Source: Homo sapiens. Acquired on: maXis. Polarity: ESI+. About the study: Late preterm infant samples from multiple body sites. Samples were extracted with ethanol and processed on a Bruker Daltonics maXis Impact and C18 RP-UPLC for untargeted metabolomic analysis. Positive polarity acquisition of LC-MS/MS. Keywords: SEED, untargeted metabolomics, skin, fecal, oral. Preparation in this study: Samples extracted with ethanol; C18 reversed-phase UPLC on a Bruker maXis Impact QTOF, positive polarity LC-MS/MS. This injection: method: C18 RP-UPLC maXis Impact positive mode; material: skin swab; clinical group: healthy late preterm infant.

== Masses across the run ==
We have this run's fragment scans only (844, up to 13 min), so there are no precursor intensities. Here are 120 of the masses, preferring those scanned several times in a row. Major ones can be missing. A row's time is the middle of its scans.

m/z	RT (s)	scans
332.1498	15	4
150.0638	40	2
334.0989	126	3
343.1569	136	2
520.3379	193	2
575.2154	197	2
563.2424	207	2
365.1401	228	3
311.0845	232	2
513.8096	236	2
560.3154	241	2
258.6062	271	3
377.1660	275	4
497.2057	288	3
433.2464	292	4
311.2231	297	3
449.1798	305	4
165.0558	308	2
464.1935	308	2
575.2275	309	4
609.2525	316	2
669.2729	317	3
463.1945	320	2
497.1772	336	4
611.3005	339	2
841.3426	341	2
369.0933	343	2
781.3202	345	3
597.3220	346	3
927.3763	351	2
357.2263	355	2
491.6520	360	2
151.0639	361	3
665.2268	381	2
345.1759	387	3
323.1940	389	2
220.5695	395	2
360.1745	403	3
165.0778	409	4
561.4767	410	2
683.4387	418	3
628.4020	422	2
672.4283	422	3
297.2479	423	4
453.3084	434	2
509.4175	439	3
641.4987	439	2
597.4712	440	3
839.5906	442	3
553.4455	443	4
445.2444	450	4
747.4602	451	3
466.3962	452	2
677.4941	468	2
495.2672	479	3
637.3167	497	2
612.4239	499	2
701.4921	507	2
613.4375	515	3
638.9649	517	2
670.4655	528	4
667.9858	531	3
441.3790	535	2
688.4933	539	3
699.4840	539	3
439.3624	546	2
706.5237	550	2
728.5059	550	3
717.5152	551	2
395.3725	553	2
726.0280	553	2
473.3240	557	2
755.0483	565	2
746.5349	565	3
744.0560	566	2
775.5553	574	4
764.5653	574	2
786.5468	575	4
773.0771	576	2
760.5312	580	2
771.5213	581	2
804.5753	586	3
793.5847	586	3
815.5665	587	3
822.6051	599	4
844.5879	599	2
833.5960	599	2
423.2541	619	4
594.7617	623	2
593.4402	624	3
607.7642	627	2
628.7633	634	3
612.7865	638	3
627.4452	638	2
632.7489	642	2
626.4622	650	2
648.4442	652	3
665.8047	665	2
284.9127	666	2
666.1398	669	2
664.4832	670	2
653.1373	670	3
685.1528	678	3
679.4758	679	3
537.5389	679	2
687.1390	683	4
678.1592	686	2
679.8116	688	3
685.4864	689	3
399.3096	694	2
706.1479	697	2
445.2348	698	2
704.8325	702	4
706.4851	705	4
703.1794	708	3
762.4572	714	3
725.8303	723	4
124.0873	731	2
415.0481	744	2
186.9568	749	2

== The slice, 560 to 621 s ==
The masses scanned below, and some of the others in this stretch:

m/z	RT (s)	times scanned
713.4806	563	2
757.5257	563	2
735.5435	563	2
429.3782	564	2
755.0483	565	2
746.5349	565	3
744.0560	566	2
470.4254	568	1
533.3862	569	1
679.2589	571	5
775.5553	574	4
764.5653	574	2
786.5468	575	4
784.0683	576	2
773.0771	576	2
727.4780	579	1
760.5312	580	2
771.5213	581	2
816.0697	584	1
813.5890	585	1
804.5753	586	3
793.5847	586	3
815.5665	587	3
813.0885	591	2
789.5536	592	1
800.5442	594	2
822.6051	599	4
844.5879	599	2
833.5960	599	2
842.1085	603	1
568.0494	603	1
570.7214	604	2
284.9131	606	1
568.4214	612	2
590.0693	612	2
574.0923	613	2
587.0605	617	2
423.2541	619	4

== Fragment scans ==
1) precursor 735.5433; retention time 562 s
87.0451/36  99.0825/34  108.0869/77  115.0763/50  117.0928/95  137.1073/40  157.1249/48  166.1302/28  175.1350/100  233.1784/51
Best ion formula, uncertain: C42H76N2O6P+. A better scan would help confirm this. Confidence 0.83.
Fragment ions:
- 87.0451: C4H7O2+
- 99.0825: C6H11O+
- 115.0763: C6H11O2+
- 117.0928: C6H13O2+

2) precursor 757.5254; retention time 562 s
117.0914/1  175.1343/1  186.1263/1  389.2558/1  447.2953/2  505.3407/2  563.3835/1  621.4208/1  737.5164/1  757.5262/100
Best ion formula, uncertain: C42H75N2NaO6P+. Another ion of the same compound would help confirm this. Confidence 0.87.
Fragment ions:
- 117.0914: C6H13O2+
- 757.5262: C42H75N2NaO6P+ (precursor)

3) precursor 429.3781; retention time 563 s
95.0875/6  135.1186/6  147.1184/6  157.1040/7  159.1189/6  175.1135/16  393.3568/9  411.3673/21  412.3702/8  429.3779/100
Tentatively CCC(CCC(C)C1CCC2C3C(=O)C=C4CC(O)CCC4(C)C3CCC12C)C(C)C or a related isomer (C29H48O2, [M+H]+). Confidence 0.51. Class: Steroids and steroid derivatives.
Fragment ions:
- 95.0875: C7H11+
- 135.1186: C10H15+
- 147.1184: C11H15+
- 159.1189: C12H15+
- 175.1135: C12H15O+
- 393.3568: C29H45+
- 411.3673: C29H47O+
- 429.3779: C29H49O2+ (precursor)
Chance of each structure for C29H48O2 [M+H]+:
- CCC(CCC(C)C1CCC2C3C(=O)C=C4CC(O)CCC4(C)C3CCC12C)C(C)C, p=0.34
- CCC(CCC(C)C1CCC2C3C(C=O)=C4CC(O)CCC4(C)C3CCC12C)C(C)C, p=0.08
- Stigmastane-3,6-dione, CCC(CCC(C)C1CCC2C3CC(=O)C4CC(=O)CCC4(C)C3CCC12C)C(C)C, p=0.04
- other, p=0.54

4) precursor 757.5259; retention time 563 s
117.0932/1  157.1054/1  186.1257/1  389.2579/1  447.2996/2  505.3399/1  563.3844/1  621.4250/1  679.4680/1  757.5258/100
Best ion formula, uncertain: C42H75N2NaO6P+. Another ion of the same compound would help confirm this. Confidence 0.88.
Fragment ions:
- 186.1257: C11H17NNa+
- 757.5258: C42H75N2NaO6P+ (precursor)

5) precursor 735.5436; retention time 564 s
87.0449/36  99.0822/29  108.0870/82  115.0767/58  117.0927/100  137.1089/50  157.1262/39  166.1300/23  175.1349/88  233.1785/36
Best ion formula, uncertain: C42H76N2O6P+. A better scan would help confirm this. Confidence 0.87.
Fragment ions:
- 87.0449: C4H7O2+
- 99.0822: C6H11O+
- 115.0767: C6H11O2+
- 117.0927: C6H13O2+

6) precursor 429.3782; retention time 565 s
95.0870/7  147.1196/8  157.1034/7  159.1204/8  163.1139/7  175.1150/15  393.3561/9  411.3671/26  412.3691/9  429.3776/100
Tentatively CCC(CCC(C)C1CCC2C3C(=O)C=C4CC(O)CCC4(C)C3CCC12C)C(C)C or a related isomer (C29H48O2, [M+H]+). Confidence 0.51.
Fragment ions:
- 95.0870: C7H11+
- 163.1139: C11H15O+
- 393.3561: C29H45+
- 411.3671: C29H47O+
- 429.3776: C29H49O2+ (precursor)
Chance of each structure for C29H48O2 [M+H]+:
- CCC(CCC(C)C1CCC2C3C(=O)C=C4CC(O)CCC4(C)C3CCC12C)C(C)C, p=0.34
- CCC(CCC(C)C1CCC2C3C(C=O)=C4CC(O)CCC4(C)C3CCC12C)C(C)C, p=0.08
- Stigmastane-3,6-dione, CCC(CCC(C)C1CCC2C3CC(=O)C4CC(=O)CCC4(C)C3CCC12C)C(C)C, p=0.04
- other, p=0.54

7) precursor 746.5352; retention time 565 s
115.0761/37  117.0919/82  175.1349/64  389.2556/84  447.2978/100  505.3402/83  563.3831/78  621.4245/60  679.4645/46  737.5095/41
Formula: undetermined. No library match.

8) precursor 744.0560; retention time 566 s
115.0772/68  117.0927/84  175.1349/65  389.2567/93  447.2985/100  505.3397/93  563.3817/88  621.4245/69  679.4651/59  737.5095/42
Fragments with one fitting formula: 115.0772 C6H11O2+. Formula: undetermined. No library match.

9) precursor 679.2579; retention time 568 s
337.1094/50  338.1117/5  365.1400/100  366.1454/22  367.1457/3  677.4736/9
Formula candidates: C33H43O15+ 0.29; C31H44NaO15+ 0.12. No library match.

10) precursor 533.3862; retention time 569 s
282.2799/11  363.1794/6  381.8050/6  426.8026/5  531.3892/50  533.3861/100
Best ion formula, uncertain: C30H54NaO6+. Another ion of the same compound would help confirm this.

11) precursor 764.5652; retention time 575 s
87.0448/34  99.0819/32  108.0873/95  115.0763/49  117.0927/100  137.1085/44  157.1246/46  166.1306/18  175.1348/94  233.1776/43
A weak lead: PC O-36:6, C44H78NO7P, [M+H]+. A better scan would help confirm this. Confidence 0.58.
Fragment ions:
- 87.0448: C4H7O2+
- 99.0819: C6H11O+
- 115.0763: C6H11O2+
- 117.0927: C6H13O2+
- 175.1348: C9H19O3+

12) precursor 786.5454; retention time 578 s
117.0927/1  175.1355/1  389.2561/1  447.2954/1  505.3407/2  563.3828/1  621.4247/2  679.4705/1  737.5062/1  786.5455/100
Comes out with scan 11, and together they fit one molecule, C44H78NO7P, as [M+H]+ there and [M+Na]+ here. Probably PC O-36:6, C44H78NO7P, as [M+Na]+. Another ion of the same compound would help confirm this. Confidence 0.74.
Fragment ions:
- 117.0927: C6H13O2+
- 786.5455: C44H78NNaO7P+ (precursor)

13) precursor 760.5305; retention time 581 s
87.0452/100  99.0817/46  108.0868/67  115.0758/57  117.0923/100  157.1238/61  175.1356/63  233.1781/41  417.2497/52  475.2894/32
Fragments with one fitting formula: 87.0452 C4H7O2+. Formula: undetermined. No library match.

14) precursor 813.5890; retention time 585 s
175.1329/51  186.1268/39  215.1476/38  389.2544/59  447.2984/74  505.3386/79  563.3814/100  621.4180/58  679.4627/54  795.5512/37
Formula: undetermined. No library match.

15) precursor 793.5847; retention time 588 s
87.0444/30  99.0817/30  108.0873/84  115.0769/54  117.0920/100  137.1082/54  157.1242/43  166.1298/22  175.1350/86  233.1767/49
Fragments with one fitting formula: 157.1242 C9H17O2+, 137.1082 C8H13N2+, 87.0444 C4H7O2+. Formula: undetermined. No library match.

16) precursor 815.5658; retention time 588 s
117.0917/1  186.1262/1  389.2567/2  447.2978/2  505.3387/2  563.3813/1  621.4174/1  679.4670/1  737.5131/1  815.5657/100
Best ion formula, uncertain: C46H81NaO8P+. Another ion of the same compound would help confirm this. Confidence 0.59.
Fragment ions:
- 117.0917: C6H13O2+
- 505.3387: C28H51NaO4P+
- 815.5657: C46H81NaO8P+ (precursor)

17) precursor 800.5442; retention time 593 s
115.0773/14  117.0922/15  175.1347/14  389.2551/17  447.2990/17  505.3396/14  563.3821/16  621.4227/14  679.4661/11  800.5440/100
Fragments with one fitting formula: 115.0773 C6H11O2+. Formula: undetermined. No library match.

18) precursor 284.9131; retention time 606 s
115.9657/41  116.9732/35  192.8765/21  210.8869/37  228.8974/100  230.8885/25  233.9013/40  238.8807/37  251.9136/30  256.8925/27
Reads as inorganic or metal-containing ion. Confidence 0.80.

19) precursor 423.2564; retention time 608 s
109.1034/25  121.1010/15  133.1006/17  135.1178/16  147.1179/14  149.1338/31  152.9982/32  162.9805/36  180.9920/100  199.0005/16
Likely formula C20H39O7P ([M+H]+, ion C20H40O7P+). A better scan would help confirm this. Confidence 0.77.
Fragment ions:
- 121.1010: C9H13+
- 133.1006: C10H13+
- 135.1178: C10H15+
- 147.1179: C11H15+
- 149.1338: C11H17+
- 162.9805: C4H4O5P+
- 180.9920: C4H6O6P+
- 199.0005: C4H8O7P+
Chance of each structure for C20H39O7P [M+H]+:
- dibutyl 2-dibutoxyphosphorylbutanedioate, CCCCOC(=O)CC(C(=O)OCCCC)P(=O)(OCCCC)OCCCC, p=0.26
- (1,4-dioctoxy-1,4-dioxobutan-2-yl)phosphonic acid, CCCCCCCCOC(=O)CC(C(=O)OCCCCCCCC)P(=O)(O)O, p=0.10
- other, p=0.64

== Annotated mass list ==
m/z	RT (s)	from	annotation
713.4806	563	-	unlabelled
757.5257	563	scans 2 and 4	tentatively C42H75N2NaO6P+
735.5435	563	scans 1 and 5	tentatively C42H76N2O6P+
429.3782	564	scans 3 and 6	tentatively CCC(CCC(C)C1CCC2C3C(=O)C=C4CC(O)CCC4(C)C3CCC12C)C(C)C or an isomer, C29H48O2 [M+H]+
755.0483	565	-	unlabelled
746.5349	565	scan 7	unlabelled
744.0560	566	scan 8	unlabelled
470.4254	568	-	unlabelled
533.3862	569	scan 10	tentatively C30H54NaO6+
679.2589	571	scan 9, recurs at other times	unlabelled (perhaps background, or a peak's tail)
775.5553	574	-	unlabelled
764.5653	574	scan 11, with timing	probably [M+H]+ of the molecule that gives 786.5468 (likely PC O-36:6)
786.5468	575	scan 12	likely PC O-36:6, C44H78NO7P [M+Na]+
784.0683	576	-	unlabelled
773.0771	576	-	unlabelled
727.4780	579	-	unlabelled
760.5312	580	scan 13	unlabelled
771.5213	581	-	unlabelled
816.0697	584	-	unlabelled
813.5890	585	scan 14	unlabelled
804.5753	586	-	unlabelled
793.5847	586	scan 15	unlabelled
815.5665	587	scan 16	tentatively C46H81NaO8P+
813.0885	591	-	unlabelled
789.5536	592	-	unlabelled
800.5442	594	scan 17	unlabelled
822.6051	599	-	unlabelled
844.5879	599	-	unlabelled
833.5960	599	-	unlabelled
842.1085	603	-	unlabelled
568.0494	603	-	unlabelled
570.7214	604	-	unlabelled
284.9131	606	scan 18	probably an inorganic or metal-containing ion
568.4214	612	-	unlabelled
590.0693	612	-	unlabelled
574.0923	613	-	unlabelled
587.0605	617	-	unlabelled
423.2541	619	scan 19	probably C20H39O7P [M+H]+

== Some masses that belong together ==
- At 575 s, 2 masses probably come from one molecule, likely PC O-36:6 (C44H78NO7P): 786.5468 [M+Na]+ and 764.5653 [M+H]+.